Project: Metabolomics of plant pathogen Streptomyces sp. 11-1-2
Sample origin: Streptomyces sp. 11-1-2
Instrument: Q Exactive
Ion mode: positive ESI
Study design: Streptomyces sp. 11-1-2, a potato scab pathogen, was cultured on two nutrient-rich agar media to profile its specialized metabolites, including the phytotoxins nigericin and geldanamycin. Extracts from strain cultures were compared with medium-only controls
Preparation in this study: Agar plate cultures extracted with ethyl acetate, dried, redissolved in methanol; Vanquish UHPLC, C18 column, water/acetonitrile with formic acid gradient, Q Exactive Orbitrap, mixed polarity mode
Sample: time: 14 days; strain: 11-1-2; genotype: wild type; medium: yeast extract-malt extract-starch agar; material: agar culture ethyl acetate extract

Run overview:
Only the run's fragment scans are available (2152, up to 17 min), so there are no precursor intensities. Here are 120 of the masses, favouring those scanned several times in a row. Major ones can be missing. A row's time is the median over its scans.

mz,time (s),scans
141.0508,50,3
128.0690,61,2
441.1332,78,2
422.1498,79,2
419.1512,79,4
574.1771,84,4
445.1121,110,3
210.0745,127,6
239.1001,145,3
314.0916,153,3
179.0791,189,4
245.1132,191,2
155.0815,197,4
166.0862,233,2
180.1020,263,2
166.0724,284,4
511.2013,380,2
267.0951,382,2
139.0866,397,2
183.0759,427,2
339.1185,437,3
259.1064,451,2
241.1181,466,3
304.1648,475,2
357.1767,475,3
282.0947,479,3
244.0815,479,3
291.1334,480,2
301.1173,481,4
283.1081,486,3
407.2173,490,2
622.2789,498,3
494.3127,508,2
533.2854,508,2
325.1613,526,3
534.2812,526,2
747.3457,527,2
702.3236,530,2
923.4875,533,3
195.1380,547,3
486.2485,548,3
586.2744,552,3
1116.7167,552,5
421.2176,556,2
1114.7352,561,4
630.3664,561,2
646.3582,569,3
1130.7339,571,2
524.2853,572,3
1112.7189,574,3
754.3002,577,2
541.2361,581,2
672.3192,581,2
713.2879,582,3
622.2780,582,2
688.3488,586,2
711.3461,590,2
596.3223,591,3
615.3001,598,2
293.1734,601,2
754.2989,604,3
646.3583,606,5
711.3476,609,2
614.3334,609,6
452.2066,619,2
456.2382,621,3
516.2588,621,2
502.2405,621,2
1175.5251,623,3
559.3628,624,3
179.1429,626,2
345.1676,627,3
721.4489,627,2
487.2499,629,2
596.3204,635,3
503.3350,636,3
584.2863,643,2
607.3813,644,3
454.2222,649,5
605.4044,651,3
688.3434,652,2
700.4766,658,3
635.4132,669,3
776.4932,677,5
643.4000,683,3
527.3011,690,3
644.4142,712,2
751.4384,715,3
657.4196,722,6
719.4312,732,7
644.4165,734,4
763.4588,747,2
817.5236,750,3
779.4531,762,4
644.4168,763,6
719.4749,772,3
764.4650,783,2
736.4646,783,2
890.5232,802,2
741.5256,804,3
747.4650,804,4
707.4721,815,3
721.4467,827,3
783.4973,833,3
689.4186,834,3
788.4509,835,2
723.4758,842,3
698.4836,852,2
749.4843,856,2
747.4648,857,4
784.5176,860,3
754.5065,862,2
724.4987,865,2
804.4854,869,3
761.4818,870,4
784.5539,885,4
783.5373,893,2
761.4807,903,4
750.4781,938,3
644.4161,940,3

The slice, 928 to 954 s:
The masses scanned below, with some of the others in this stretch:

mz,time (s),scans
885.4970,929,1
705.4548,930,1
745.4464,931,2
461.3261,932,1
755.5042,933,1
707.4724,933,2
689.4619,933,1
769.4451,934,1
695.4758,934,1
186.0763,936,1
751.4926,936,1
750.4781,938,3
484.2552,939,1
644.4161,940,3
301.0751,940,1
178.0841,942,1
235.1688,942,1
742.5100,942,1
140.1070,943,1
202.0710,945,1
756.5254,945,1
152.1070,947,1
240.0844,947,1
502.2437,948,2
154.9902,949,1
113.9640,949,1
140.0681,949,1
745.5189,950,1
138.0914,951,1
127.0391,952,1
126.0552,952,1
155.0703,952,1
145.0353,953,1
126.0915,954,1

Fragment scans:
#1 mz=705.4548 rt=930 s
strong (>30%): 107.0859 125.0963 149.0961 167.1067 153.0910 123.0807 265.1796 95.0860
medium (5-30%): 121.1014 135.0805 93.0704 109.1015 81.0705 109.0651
Ion formula probably C40H65O10+. Confidence 0.61.

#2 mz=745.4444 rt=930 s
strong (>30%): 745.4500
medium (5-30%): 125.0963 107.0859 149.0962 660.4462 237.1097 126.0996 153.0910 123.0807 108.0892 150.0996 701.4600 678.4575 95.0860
By mass alone: 149.0962 C10H13O+, 125.0963 C8H13O+, 123.0807 C8H11O+, 107.0859 C8H11+, 95.0860 C7H11+.

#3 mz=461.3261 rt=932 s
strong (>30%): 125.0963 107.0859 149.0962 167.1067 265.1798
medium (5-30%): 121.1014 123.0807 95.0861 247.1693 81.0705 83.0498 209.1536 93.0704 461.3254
Ion formula probably C28H45O5+. Confidence 0.82.

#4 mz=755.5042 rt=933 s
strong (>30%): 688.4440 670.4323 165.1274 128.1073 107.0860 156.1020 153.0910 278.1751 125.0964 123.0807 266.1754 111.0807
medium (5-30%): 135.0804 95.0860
By mass alone: 165.1274 C11H17O+, 156.1020 C8H14NO2+, 128.1073 C7H14NO+, 125.0964 C8H13O+, 107.0860 C8H11+. Formula candidates: C40H71N2O11+, score 0.11.

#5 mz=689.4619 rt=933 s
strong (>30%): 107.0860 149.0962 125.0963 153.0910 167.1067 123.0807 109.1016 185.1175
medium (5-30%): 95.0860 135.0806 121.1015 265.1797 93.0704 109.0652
Fragment formulas: 167.1067 C10H15O2+, 153.0910 C9H13O2+, 149.0962 C10H13O+, 125.0963 C8H13O+, 123.0807 C8H11O+, 107.0860 C8H11+. Ion formula C40H65O9+; adduct and structure open. Confidence 0.94.
Structure candidates, most likely first:
  Nigericin, COC1CC(CC2CCC(C)C(C(C)C(=O)O)O2)OC2(OC(C)(C3CCC(C)(C4OC(C5OC(O)(CO)C(C)CC5C)CC4C)O3)CC2C)C1C as [M+H-2H2O]+ (0.29)
  COC1CC(CC2CCC(C)C(C(C)C(=O)O)O2)OC2(OC(C)(C3CCC(C)(C4OC(C5OC(C=O)C(C)CC5C)CC4C)O3)CC2C)C1C as [M+H-H2O]+ (0.05)
  something else (0.66)

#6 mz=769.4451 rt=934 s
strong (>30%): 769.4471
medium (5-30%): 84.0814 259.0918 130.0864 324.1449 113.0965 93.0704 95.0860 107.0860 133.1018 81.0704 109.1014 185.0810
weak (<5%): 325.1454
By mass alone: 130.0864 C6H12NO2+, 113.0965 C7H13O+, 95.0860 C7H11+, 93.0704 C7H9+, 84.0814 C5H10N+. Often a marker: 84.0814 (lysine or pipecolate immonium); isomers are possible.

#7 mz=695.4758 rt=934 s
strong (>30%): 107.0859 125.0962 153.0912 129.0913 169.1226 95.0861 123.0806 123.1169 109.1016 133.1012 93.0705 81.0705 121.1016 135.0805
Ion formula probably C39H67O10+. Confidence 0.79.
Structure candidates for C39H66O10 [M+H]+, most likely first:
  CC1CC(C)C(O)(CO)OC1C1CC(C)C(C2(C)CCC(C3(C)CC(C)C4(OC(CC5CCC(C)C(C(C)C(=O)O)O5)CCC4C)O3)O2)O1 (0.04)
  COC1CC(CC2CCC(C)C(C(C)C(=O)O)O2)OC2(OC(C)(C3CCC(C)(C4OC(C5OC(O)C(C)CC5C)CC4C)O3)CC2C)C1C (0.04)
  CC(=CC(C)C(=O)O)CCC(O)CC1CC(O)C(C)C2(O1)OC(C)(C1CCC(C)(C3OC(C4OC(CO)C(C)CC4C)CC3C)O1)CC2C (0.04)
  something else (0.88)

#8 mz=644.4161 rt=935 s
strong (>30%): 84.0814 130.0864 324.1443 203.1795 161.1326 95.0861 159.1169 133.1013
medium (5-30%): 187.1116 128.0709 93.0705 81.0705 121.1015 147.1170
Ion formula C37H58NO8+; adduct and structure open. Confidence 0.98.

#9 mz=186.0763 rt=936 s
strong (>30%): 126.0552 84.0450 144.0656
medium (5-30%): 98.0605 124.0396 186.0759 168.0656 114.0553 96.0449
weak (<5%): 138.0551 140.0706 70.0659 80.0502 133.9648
Ion formula C8H12NO4+; adduct and structure open. Confidence 1.00.
Structure candidates, most likely first:
  CC(=O)NC1C2OCC(O2)C(O)C1O as [M+H-H2O]+ (0.06)
  N-acetylglucosamine, CC(=O)NC1C(O)OC(CO)C(O)C1O as [M+H-2H2O]+ (0.05)
  CC(=O)NC1=CC(O)C(CO)OC1O as [M+H-H2O]+ (0.03)
  something else (0.86)

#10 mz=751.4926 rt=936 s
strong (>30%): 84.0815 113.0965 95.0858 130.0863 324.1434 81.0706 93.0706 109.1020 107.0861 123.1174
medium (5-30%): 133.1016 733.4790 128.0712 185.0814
By mass alone: 130.0863 C6H12NO2+, 123.1174 C9H15+, 113.0965 C7H13O+, 107.0861 C8H11+, 95.0858 C7H11+.

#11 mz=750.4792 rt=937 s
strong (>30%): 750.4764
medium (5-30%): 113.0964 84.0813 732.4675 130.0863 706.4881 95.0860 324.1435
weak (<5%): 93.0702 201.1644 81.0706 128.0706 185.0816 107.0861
Peaks explained: 732.4675 C41H66NO10+, 706.4881 C40H68NO9+, 130.0863 C6H12NO2+, 113.0964 C7H13O+, 95.0860 C7H11+, 84.0813 C5H10N+. Formula C41H67NO11 ([M+H]+), rings plus double bonds: 9. No structure assigned.

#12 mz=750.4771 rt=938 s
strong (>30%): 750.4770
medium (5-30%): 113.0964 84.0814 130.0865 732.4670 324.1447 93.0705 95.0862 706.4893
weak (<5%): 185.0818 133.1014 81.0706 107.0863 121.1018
Neutral losses: H2O to 732.4670, CO2 to 706.4893. By mass alone: 133.1014 C10H13+, 130.0865 C6H12NO2+, 121.1018 C9H13+, 113.0964 C7H13O+, 93.0705 C7H9+.

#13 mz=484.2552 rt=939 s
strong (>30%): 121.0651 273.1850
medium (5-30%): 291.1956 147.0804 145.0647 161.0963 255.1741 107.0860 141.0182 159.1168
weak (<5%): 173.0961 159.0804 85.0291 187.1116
By mass alone: 147.0804 C10H11O+, 145.0647 C10H9O+, 141.0182 C6H5O4+, 121.0651 C8H9O+, 107.0860 C8H11+. Formula candidates: C24H38NO9+, score 0.21.

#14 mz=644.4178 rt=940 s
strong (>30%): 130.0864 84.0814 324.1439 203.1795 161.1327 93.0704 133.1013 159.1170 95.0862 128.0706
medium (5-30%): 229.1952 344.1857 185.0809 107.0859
Ion formula C37H58NO8+; adduct and structure open. Confidence 0.98.

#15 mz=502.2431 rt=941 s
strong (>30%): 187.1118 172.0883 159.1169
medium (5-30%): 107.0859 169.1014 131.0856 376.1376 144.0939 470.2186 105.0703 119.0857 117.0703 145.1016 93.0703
Neutral losses: CH4O to 470.2186. C27H36NO8+; most likely C27H35NO8 as [M+H]+. No structure assigned. Confidence 0.77.
Structure candidates for C27H35NO8 [M+H]+, most likely first:
  Sedecamycin, CC(=O)OC1C=CC(C)=CCC(O)C=CC(C)=CC(NC(=O)C(C)=O)C2(C)C(=O)OC(C1)C(C)C2=O (0.14)
  something else (0.86)

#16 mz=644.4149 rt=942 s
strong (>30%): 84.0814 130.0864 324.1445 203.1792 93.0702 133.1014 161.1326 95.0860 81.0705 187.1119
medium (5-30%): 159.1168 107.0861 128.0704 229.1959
Ion formula C37H58NO8+; adduct and structure open. Confidence 0.98.

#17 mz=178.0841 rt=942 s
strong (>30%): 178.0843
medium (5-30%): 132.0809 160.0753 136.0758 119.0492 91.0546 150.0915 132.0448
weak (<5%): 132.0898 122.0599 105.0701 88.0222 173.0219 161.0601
By mass alone: 136.0758 C8H10NO+, 122.0599 C7H8NO+. Often a marker: 136.0758 (tyrosine immonium); isomers are possible.

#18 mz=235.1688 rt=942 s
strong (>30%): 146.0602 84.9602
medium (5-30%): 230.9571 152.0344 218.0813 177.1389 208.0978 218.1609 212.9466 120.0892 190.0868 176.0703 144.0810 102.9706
No annotation.

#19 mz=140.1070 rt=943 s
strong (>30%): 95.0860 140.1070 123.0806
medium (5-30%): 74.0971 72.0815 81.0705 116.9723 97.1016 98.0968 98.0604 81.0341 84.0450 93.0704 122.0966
Ion formula C8H14NO+; adduct and structure open. Confidence 1.00.

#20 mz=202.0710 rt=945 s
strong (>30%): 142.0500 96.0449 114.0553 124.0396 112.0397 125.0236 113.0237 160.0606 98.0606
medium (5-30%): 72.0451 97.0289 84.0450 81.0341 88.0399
Ion formula C8H12NO5+; adduct and structure open. Confidence 1.00.

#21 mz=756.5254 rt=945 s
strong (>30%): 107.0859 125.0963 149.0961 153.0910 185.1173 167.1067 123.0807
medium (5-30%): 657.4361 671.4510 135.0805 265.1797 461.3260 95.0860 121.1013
C41H74NO11+; most likely C41H70O11 as [M+NH4]+. No structure assigned. Confidence 0.99.
Structure candidates for C41H70O11 [M+NH4]+, most likely first:
  COC1CC(CC2CCC(C)C(C(C)C(=O)O)O2)OC2(OC(C)(C3CCC(C)(C4OC(C5OC(CO)(OC)C(C)CC5C)CC4C)O3)CC2C)C1C (0.08)
  COCC1(O)OC(C2CC(C)C(C3(C)CCC(C4(C)CC(C)C5(OC(CC6CCC(C)C(C(C)C(=O)O)O6)CC(OC)C5C)O4)O3)O2)C(C)CC1C (0.04)
  COC(=O)C(C)C1OC(CC2CC(OC)C(C)C3(O2)OC(C)(C2CCC(C)(C4OC(C5OC(O)(CO)C(C)CC5C)CC4C)O2)CC3C)CCC1C (in silico) (0.04)
  COC1CC(CC(O)CCC(C)C=C(C)C(=O)O)OC2(OC(C)(C3CCC(C)(C4OC(C5OC(OC)(OC)C(C)CC5C)CC4C)O3)CC2C)C1C (0.04)
  something else (0.80)

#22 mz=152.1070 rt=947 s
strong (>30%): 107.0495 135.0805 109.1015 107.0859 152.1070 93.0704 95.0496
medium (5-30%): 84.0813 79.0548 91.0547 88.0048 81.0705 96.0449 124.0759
Ion formula C9H14NO+; adduct and structure open. Confidence 1.00.

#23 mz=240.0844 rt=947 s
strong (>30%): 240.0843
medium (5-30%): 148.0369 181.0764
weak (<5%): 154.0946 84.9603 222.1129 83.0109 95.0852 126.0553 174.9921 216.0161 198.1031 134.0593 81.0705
By mass alone: 126.0553 C6H8NO2+, 95.0852 C7H11+.

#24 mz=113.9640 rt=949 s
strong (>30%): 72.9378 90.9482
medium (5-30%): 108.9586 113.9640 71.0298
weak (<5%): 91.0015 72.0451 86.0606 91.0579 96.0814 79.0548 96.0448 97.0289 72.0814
Probably not a sample metabolite as such: iron adduct ion, FeC2H4NO+. Confidence 0.97.

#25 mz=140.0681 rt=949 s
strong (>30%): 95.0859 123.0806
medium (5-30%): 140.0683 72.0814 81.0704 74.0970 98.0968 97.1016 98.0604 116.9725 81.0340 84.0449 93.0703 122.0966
By mass alone: 98.0604 C5H8NO+, 84.0449 C4H6NO+.

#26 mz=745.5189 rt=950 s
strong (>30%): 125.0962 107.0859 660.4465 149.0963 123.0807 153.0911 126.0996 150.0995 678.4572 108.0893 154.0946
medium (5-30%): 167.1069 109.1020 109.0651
Ion formula probably C39H73N2O11+. This ion alone may not settle the call. Confidence 0.58.

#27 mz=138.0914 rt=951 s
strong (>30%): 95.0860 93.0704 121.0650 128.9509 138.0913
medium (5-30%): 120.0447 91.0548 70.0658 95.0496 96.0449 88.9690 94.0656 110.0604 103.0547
Ion formula C8H12NO+; adduct and structure open. Confidence 1.00.

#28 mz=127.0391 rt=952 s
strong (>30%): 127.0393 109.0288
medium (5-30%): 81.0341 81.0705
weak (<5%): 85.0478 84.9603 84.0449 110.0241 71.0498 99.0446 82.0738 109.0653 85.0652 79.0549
Neutral losses: H2O to 109.0288, CH2O2 to 81.0341. Ion formula probably C6H7O3+. This ion alone may not settle the call. Confidence 0.77.

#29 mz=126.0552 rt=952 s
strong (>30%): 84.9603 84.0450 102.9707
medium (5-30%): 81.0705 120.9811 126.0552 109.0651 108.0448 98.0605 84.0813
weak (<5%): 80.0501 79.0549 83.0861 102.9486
Neutral losses: C2H2O to 84.0450. Peaks explained: 108.0448 C6H6NO+, 98.0605 C5H8NO+, 84.0450 C4H6NO+. C6H8NO2+; most likely C6H7NO2 as [M+H]+. No structure assigned. Some main peaks are unassigned, so the spectrum may be mixed.

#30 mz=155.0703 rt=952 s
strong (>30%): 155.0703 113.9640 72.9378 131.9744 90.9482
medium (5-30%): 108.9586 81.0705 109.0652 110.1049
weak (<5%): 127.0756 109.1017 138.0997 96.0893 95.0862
Neutral losses: CH2O2 to 109.0652, C2H2O3 to 81.0705. Fragment formulas: 127.0756 C7H11O2+, 109.0652 C7H9O+, 81.0705 C6H9+. Ion formula C8H11O3+; adduct and structure open. Some main peaks are unassigned, so the spectrum may be mixed.

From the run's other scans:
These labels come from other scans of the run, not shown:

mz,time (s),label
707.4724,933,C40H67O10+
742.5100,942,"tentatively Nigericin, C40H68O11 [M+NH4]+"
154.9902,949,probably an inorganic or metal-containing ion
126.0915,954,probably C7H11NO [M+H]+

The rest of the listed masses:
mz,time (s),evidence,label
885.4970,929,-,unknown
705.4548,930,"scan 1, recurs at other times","tentatively C40H65O10+ (perhaps background, or a peak's tail)"
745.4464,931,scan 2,unknown
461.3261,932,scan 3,tentatively C28H45O5+
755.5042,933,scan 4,unknown
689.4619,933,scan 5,C40H65O9+
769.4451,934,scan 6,unknown
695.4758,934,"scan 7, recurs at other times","tentatively C39H67O10+ (perhaps background, or a peak's tail)"
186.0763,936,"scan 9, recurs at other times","C8H12NO4+ (perhaps background, or a peak's tail)"
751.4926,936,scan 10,unknown
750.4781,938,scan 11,probably C41H67NO11 [M+H]+
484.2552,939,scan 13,unknown
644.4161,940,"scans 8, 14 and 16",C37H58NO8+
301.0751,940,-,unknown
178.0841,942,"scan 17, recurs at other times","unknown (perhaps background, or a peak's tail)"
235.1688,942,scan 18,unknown
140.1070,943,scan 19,C8H14NO+
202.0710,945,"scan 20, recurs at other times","C8H12NO5+ (perhaps background, or a peak's tail)"
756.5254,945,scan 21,probably C41H70O11 [M+NH4]+
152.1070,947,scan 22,C9H14NO+
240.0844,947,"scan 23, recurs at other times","unknown (perhaps background, or a peak's tail)"
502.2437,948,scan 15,probably C27H35NO8 [M+H]+
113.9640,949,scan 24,probably an iron adduct ion
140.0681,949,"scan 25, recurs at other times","unknown (perhaps background, or a peak's tail)"
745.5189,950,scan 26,tentatively C39H73N2O11+
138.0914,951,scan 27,C8H12NO+
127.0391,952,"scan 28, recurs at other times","tentatively C6H7O3+ (perhaps background, or a peak's tail)"
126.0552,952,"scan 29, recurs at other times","probably C6H7NO2 [M+H]+ (the spectrum may be mixed) (perhaps background, or a peak's tail)"
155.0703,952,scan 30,probably C8H11O3+ (the spectrum may be mixed)
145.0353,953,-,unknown